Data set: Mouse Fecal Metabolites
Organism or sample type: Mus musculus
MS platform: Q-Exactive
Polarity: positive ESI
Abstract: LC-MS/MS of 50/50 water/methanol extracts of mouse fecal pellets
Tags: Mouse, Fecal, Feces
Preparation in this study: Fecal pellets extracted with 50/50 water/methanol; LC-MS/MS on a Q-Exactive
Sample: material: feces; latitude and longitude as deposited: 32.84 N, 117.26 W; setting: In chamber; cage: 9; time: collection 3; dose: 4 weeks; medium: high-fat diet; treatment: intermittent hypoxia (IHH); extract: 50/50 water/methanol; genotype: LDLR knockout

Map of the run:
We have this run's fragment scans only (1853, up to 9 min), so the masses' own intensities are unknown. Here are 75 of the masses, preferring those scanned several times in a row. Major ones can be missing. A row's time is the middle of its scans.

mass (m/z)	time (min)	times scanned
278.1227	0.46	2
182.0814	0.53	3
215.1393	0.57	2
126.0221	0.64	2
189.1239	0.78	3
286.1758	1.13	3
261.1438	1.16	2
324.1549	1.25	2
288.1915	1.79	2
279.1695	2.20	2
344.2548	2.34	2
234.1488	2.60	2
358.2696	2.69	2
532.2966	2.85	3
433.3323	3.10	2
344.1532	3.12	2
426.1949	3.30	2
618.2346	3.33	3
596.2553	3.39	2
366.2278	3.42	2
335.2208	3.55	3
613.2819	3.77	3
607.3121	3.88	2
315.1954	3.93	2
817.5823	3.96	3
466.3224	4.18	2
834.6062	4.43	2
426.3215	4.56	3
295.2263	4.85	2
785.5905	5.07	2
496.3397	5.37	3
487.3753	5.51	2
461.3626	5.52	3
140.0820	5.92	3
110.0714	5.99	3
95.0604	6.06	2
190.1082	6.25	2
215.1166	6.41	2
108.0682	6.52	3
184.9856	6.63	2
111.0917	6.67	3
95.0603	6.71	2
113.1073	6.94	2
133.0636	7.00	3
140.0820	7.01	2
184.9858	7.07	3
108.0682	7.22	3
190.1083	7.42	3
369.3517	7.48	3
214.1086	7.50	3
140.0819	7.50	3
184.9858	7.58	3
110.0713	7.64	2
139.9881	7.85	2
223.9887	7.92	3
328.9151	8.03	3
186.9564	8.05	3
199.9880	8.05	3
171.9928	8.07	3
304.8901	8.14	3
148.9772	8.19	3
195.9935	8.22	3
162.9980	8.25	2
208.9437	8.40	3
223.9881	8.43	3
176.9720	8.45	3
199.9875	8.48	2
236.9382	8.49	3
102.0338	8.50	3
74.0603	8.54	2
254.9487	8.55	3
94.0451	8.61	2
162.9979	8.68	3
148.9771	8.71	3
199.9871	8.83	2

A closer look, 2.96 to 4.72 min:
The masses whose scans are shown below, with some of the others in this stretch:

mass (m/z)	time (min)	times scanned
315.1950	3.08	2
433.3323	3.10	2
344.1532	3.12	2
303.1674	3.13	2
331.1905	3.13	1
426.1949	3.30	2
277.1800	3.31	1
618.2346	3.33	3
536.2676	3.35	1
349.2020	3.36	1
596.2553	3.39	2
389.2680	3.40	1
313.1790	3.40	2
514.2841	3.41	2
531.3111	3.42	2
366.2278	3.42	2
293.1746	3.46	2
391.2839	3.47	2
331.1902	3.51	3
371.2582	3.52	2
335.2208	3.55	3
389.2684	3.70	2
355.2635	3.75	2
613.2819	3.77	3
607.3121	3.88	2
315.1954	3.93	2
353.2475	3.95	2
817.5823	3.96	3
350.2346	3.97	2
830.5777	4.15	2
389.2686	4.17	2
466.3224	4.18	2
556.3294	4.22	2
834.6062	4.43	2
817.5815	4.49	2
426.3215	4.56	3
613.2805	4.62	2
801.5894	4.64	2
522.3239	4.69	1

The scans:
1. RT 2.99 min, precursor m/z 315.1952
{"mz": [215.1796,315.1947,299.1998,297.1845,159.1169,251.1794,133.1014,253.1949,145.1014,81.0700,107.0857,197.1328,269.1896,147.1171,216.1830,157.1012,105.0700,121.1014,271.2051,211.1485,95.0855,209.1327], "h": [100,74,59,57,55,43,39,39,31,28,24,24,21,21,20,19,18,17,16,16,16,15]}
Ion formula C20H27O3+; adduct and structure open. (p = 0.99).
Peaks: 315.1947 C20H27O3+ (precursor); 297.1845 C20H25O2+; 271.2051 C19H27O+; 269.1896 C19H25O+; 253.1949 C19H25+; 251.1794 C19H23+; 215.1796 C16H23+; 211.1485 C16H19+; 209.1327 C16H17+; 197.1328 C15H17+; 159.1169 C12H15+; 157.1012 C12H13+; 147.1171 C11H15+; 145.1014 C11H13+; 133.1014 C10H13+; 121.1014 C9H13+; 107.0857 C8H11+; 105.0700 C8H9+; 95.0855 C7H11+; 81.0700 C6H9+

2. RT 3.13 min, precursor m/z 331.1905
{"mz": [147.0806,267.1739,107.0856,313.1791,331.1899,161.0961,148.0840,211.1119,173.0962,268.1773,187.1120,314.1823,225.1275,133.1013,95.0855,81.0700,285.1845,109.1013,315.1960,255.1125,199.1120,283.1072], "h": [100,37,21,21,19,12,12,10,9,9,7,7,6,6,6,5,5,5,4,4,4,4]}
Ion formula C20H27O4+; adduct and structure open. (p = 1.00).
Peaks: 331.1899 C20H27O4+ (precursor); 313.1791 C20H25O3+; 285.1845 C19H25O2+; 267.1739 C19H23O+; 225.1275 C16H17O+; 211.1119 C15H15O+; 199.1120 C14H15O+; 187.1120 C13H15O+; 173.0962 C12H13O+; 161.0961 C11H13O+; 147.0806 C10H11O+; 133.1013 C10H13+; 109.1013 C8H13+; 107.0856 C8H11+; 95.0855 C7H11+; 81.0700 C6H9+

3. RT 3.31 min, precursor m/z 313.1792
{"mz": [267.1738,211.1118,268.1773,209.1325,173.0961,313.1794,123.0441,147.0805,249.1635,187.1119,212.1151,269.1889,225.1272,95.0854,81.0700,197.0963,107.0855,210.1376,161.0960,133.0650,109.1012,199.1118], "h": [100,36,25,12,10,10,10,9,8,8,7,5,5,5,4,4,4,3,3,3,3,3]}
Ion formula C20H25O3+; adduct and structure open. (p = 1.00).
Peaks: 313.1794 C20H25O3+ (precursor); 269.1889 C19H25O+; 267.1738 C19H23O+; 249.1635 C19H21+; 225.1272 C16H17O+; 211.1118 C15H15O+; 209.1325 C16H17+; 197.0963 C14H13O+; 187.1119 C13H15O+; 173.0961 C12H13O+; 147.0805 C10H11O+; 123.0441 C7H7O2+; 95.0854 C7H11+; 81.0700 C6H9+

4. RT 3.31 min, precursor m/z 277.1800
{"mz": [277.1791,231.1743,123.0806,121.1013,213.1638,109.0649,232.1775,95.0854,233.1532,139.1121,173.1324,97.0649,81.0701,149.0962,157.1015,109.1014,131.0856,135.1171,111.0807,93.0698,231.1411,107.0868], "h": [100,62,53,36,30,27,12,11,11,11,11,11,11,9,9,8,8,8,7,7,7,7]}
Ion formula C17H25O3+; adduct and structure open. (p = 1.00).
Peaks: 277.1791 C17H25O3+ (precursor); 233.1532 C15H21O2+; 231.1743 C16H23O+; 213.1638 C16H21+; 173.1324 C13H17+; 157.1015 C12H13+; 149.0962 C10H13O+; 139.1121 C9H15O+; 135.1171 C10H15+; 131.0856 C10H11+; 123.0806 C8H11O+; 121.1013 C9H13+; 111.0807 C7H11O+; 109.1014 C8H13+; 109.0649 C7H9O+; 97.0649 C6H9O+; 95.0854 C7H11+; 93.0698 C7H9+; 81.0701 C6H9+

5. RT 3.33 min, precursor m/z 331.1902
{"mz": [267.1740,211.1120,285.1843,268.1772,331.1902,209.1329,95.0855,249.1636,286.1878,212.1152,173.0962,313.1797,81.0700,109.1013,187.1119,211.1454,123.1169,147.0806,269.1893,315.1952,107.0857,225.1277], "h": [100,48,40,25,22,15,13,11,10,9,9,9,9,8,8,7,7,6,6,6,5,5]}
Ion formula C20H27O4+; adduct and structure open. (p = 1.00). Class: Prenol lipids.
Peaks: 331.1902 C20H27O4+ (precursor); 313.1797 C20H25O3+; 285.1843 C19H25O2+; 269.1893 C19H25O+; 267.1740 C19H23O+; 249.1636 C19H21+; 225.1277 C16H17O+; 211.1120 C15H15O+; 209.1329 C16H17+; 187.1119 C13H15O+; 173.0962 C12H13O+; 147.0806 C10H11O+; 123.1169 C9H15+; 109.1013 C8H13+; 107.0857 C8H11+; 95.0855 C7H11+; 81.0700 C6H9+

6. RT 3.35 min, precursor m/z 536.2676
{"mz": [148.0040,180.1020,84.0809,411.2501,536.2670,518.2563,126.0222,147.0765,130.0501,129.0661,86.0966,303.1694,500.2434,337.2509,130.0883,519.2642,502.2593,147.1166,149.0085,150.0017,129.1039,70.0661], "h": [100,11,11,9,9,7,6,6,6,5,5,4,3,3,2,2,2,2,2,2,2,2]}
Likely formula C26H43NO7S ([M+Na]+, ion C26H43NNaO7S+). (p = 0.93). Class: Steroids and steroid derivatives.
Peaks: 536.2670 C26H43NNaO7S+ (precursor); 518.2563 C26H41NNaO6S+; 411.2501 C24H36NaO4+; 180.1020 C10H14NO2+; 130.0501 C5H8NO3+; 126.0222 C2H8NO3S+; 86.0966 C5H12N+; 84.0809 C5H10N+
Ranked candidates for C26H43NO7S [M+Na]+: 0.10 7-oxo-taurodeoxycholate, CC(CCC(=O)NCCS(=O)(=O)O)C1CCC2C3C(=O)CC4CC(O)CCC4(C)C3CC(O)C12C; 0.90 other

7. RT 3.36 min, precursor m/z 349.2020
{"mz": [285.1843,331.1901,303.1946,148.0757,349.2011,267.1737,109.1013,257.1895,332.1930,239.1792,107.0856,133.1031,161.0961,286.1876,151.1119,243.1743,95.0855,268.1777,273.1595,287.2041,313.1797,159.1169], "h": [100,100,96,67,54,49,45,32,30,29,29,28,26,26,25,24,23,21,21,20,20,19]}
Likely formula C20H28O5 ([M+H]+, ion C20H29O5+). (p = 0.98).
Peaks: 349.2011 C20H29O5+ (precursor); 331.1901 C20H27O4+; 313.1797 C20H25O3+; 303.1946 C19H27O3+; 285.1843 C19H25O2+; 267.1737 C19H23O+; 257.1895 C18H25O+; 243.1743 C17H23O+; 239.1792 C18H23+; 161.0961 C11H13O+; 159.1169 C12H15+; 151.1119 C10H15O+; 109.1013 C8H13+; 107.0856 C8H11+; 95.0855 C7H11+
Ranked candidates for C20H28O5 [M+H]+: 0.08 Gibberellin A53, C=C1CC23CC1(O)CCC2C1(C)CCCC(C)(C(=O)O)C1C3C(=O)O; 0.03 C=C1CC(=O)C2C(C)(C(=O)O)CCCC2(C)C1CCC(C)=CC(=O)O; 0.89 other

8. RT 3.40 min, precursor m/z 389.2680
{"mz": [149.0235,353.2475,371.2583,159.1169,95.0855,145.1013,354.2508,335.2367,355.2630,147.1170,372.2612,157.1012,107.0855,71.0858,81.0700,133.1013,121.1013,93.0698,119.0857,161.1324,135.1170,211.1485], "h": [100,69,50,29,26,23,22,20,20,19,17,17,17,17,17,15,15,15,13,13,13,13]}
Ion formula C24H37O4+; adduct and structure open. (p = 1.00). Class: Steroids and steroid derivatives.
Peaks: 371.2583 C24H35O3+; 353.2475 C24H33O2+; 335.2367 C24H31O+; 211.1485 C16H19+; 161.1324 C12H17+; 159.1169 C12H15+; 157.1012 C12H13+; 149.0235 C8H5O3+; 147.1170 C11H15+; 145.1013 C11H13+; 135.1170 C10H15+; 133.1013 C10H13+; 121.1013 C9H13+; 119.0857 C9H11+; 107.0855 C8H11+; 95.0855 C7H11+; 93.0698 C7H9+; 81.0700 C6H9+; 71.0858 C5H11+

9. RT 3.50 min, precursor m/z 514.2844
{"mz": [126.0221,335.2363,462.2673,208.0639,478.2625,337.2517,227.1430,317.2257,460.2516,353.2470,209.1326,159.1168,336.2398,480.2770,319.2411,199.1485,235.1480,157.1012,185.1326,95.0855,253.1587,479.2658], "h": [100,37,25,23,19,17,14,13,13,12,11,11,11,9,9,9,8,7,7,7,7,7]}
Appears at about the same time as scan 6, and together they fit one molecule, C26H43NO7S, as [M+Na]+ there and [M+H]+ here. [M+H]+ of C26H43NO7S; best candidate, uncertain: 7-oxo-taurodeoxycholate, CC(CCC(=O)NCCS(=O)(=O)O)C1CCC2C3C(=O)CC4CC(O)CCC4(C)C3CC(O)C12C. (p = 0.51). Class: Steroids and steroid derivatives.
Peaks: 478.2625 C26H40NO5S+; 460.2516 C26H38NO4S+; 353.2470 C24H33O2+; 337.2517 C24H33O+; 335.2363 C24H31O+; 319.2411 C24H31+; 317.2257 C24H29+; 253.1587 C18H21O+; 235.1480 C18H19+; 227.1430 C16H19O+; 209.1326 C16H17+; 208.0639 C7H14NO4S+; 199.1485 C15H19+; 185.1326 C14H17+; 159.1168 C12H15+; 157.1012 C12H13+; 126.0221 C2H8NO3S+; 95.0855 C7H11+
Ranked candidates for C26H43NO7S [M+H]+: 0.51 7-oxo-taurodeoxycholate, CC(CCC(=O)NCCS(=O)(=O)O)C1CCC2C3C(=O)CC4CC(O)CCC4(C)C3CC(O)C12C; 0.49 other

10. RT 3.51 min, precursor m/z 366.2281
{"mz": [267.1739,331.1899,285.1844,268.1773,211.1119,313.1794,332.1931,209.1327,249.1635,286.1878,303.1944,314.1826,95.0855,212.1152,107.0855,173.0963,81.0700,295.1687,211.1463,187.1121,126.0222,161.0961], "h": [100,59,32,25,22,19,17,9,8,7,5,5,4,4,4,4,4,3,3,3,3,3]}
Likely formula C20H28O5 ([M+NH4]+, ion C20H32NO5+). (p = 0.94). Class: Prenol lipids.
Peaks: 331.1899 C20H27O4+; 313.1794 C20H25O3+; 303.1944 C19H27O3+; 285.1844 C19H25O2+; 267.1739 C19H23O+; 249.1635 C19H21+; 95.0855 C7H11+

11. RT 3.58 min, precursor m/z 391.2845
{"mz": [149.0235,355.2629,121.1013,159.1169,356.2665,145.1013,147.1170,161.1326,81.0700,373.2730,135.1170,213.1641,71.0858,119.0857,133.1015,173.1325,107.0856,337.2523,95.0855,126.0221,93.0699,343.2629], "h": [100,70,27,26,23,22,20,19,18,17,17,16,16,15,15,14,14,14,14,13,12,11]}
Ion formula C24H39O4+; adduct and structure open. (p = 1.00). Class: Steroids and steroid derivatives.
Peaks: 373.2730 C24H37O3+; 355.2629 C24H35O2+; 343.2629 C23H35O2+; 337.2523 C24H33O+; 213.1641 C16H21+; 173.1325 C13H17+; 161.1326 C12H17+; 159.1169 C12H15+; 149.0235 C8H5O3+; 147.1170 C11H15+; 145.1013 C11H13+; 135.1170 C10H15+; 133.1015 C10H13+; 121.1013 C9H13+; 119.0857 C9H11+; 107.0856 C8H11+; 95.0855 C7H11+; 93.0699 C7H9+; 81.0700 C6H9+; 71.0858 C5H11+

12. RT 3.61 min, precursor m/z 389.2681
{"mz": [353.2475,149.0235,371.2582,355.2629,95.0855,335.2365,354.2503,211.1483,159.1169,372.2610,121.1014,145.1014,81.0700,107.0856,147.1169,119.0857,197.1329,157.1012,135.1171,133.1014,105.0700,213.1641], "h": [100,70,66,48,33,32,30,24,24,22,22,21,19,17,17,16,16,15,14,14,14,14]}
Ion formula C24H37O4+; adduct and structure open. (p = 1.00). Class: Steroids and steroid derivatives.
Peaks: 371.2582 C24H35O3+; 353.2475 C24H33O2+; 335.2365 C24H31O+; 213.1641 C16H21+; 211.1483 C16H19+; 197.1329 C15H17+; 159.1169 C12H15+; 157.1012 C12H13+; 149.0235 C8H5O3+; 147.1169 C11H15+; 145.1014 C11H13+; 135.1171 C10H15+; 133.1014 C10H13+; 121.1014 C9H13+; 119.0857 C9H11+; 107.0856 C8H11+; 105.0700 C8H9+; 95.0855 C7H11+; 81.0700 C6H9+

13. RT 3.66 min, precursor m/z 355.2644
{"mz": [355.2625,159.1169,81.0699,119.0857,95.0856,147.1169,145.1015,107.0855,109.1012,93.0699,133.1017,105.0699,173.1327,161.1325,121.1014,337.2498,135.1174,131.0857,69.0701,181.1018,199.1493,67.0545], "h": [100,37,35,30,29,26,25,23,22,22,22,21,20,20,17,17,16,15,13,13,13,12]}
Ion formula C24H35O2+; adduct and structure open. (p = 1.00). Class: Steroids and steroid derivatives.
Peaks: 355.2625 C24H35O2+ (precursor); 199.1493 C15H19+; 181.1018 C14H13+; 173.1327 C13H17+; 161.1325 C12H17+; 159.1169 C12H15+; 147.1169 C11H15+; 145.1015 C11H13+; 135.1174 C10H15+; 133.1017 C10H13+; 131.0857 C10H11+; 121.1014 C9H13+; 119.0857 C9H11+; 109.1012 C8H13+; 107.0855 C8H11+; 105.0699 C8H9+; 95.0856 C7H11+; 93.0699 C7H9+; 81.0699 C6H9+; 69.0701 C5H9+; 67.0545 C5H7+
Ranked candidates for C24H38O4 [M+H-2H2O]+: 0.17 Apocholic acid, CC(CCC(=O)O)C1CCC2=C3CCC4CC(O)CCC4(C)C3CC(O)C21C; 0.11 CC(CCC(=O)O)C1CCC2C3C(O)CC4CCC=CC4(C)C3CC(O)C12C; 0.72 other

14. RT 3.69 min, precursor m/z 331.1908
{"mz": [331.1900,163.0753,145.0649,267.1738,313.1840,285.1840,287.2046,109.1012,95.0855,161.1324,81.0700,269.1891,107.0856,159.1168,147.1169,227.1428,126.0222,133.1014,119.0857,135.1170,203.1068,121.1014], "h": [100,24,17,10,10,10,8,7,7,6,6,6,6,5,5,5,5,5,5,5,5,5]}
Ion formula C20H27O4+; adduct and structure open. (p = 0.99).
Peaks: 331.1900 C20H27O4+ (precursor); 285.1840 C19H25O2+; 269.1891 C19H25O+; 267.1738 C19H23O+; 227.1428 C16H19O+; 203.1068 C13H15O2+; 163.0753 C10H11O2+; 161.1324 C12H17+; 159.1168 C12H15+; 147.1169 C11H15+; 145.0649 C10H9O+; 135.1170 C10H15+; 133.1014 C10H13+; 121.1014 C9H13+; 119.0857 C9H11+; 109.1012 C8H13+; 107.0856 C8H11+; 95.0855 C7H11+; 81.0700 C6H9+

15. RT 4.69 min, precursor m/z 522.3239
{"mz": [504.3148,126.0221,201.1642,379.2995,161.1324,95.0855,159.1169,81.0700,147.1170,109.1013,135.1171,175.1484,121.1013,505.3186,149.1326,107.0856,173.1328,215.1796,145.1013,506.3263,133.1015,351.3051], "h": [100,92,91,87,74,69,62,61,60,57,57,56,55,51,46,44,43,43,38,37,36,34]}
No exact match. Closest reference: a known compound, CC(CCC(O)C(C)C(=O)O)C1CCC2C3C(O)CC4CC(O)CCC4(C)C3CCC12C ([M+H-2H2O]+ 415.3207), shifted by +107.0041 (+C2H5NO2S). Ion formula C29H48NO5S+. The scaffold is a hypothesis.
Peaks: 504.3148 C29H46NO4S+; 215.1796 C16H23+; 201.1642 C15H21+; 175.1484 C13H19+; 173.1328 C13H17+; 161.1324 C12H17+; 159.1169 C12H15+; 149.1326 C11H17+; 147.1170 C11H15+; 145.1013 C11H13+; 135.1171 C10H15+; 133.1015 C10H13+; 121.1013 C9H13+; 109.1013 C8H13+; 107.0856 C8H11+; 95.0855 C7H11+

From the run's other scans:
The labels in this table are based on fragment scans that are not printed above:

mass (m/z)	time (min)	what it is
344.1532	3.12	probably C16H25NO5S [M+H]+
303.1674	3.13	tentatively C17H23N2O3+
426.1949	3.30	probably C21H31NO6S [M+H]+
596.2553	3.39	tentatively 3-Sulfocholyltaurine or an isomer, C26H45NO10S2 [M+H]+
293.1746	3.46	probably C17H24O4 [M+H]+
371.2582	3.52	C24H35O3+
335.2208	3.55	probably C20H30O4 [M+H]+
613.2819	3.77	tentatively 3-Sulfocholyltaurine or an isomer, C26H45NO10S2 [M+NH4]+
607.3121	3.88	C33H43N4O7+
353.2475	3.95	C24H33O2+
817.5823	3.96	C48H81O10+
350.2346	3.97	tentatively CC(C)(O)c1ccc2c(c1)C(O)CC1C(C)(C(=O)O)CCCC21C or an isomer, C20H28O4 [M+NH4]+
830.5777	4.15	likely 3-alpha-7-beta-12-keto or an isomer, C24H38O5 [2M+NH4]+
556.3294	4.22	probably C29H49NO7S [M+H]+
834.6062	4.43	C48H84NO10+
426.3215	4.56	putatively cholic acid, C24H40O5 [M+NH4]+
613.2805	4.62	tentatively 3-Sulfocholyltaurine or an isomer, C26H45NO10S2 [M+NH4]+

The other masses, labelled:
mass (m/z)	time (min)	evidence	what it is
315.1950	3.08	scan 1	C20H27O3+
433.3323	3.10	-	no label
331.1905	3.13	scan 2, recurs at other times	C20H27O4+ (perhaps background, or a peak's tail)
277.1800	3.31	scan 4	C17H25O3+
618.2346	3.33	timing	probably [M+Na]+ of the molecule that gives 596.2553 (tentatively 3-Sulfocholyltaurine or an isomer)
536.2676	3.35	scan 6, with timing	probably [M+Na]+ of the molecule that gives 514.2841 (tentatively 7-oxo-taurodeoxycholate)
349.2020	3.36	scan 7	probably C20H28O5 [M+H]+
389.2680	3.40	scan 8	C24H37O4+
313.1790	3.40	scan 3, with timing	probably [M+H-2H2O]+ of the molecule that gives 349.2020 (C20H28O5)
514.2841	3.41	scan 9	tentatively 7-oxo-taurodeoxycholate, C26H43NO7S [M+H]+
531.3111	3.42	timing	probably [M+NH4]+ of the molecule that gives 514.2841 (tentatively 7-oxo-taurodeoxycholate)
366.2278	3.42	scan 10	probably C20H28O5 [M+NH4]+
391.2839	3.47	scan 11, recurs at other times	C24H39O4+ (perhaps background, or a peak's tail)
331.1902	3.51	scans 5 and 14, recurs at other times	C20H27O4+ (perhaps background, or a peak's tail)
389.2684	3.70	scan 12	C24H37O4+
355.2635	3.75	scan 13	C24H35O2+
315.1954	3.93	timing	probably [M+H-H2O]+ of the molecule that gives 350.2346 (C20H28O4)
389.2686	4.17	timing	probably [M+H-H2O]+ of the molecule that gives 830.5777 (likely 3-alpha-7-beta-12-keto or an isomer)
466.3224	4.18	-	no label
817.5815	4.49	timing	probably [2M+H]+ of the molecule that gives 426.3215 (putatively cholic acid)
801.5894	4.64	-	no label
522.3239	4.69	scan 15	C29H48NO5S+

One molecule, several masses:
- At 3.36 min, 2 masses probably come from one molecule, C20H28O5: 349.2020 [M+H]+ and 313.1790 [M+H-2H2O]+.
- At 3.39 min, 2 masses probably come from one molecule, tentatively 3-Sulfocholyltaurine or an isomer (C26H45NO10S2): 596.2553 [M+H]+ and 618.2346 [M+Na]+.
- At 3.41 min, 3 masses probably come from one molecule, tentatively 7-oxo-taurodeoxycholate (C26H43NO7S): 514.2841 [M+H]+, 536.2676 [M+Na]+ and 531.3111 [M+NH4]+.
- At 3.97 min, 2 masses probably come from one molecule, tentatively CC(C)(O)c1ccc2c(c1)C(O)CC1C(C)(C(=O)O)CCCC21C or an isomer (C20H28O4): 350.2346 [M+NH4]+ and 315.1954 [M+H-H2O]+.
- At 4.15 min, 2 masses probably come from one molecule, likely 3-alpha-7-beta-12-keto or an isomer (C24H38O5): 830.5777 [2M+NH4]+ and 389.2686 [M+H-H2O]+.
- At 4.56 min, 2 masses probably come from one molecule, putatively cholic acid (C24H40O5): 426.3215 [M+NH4]+ and 817.5815 [2M+H]+.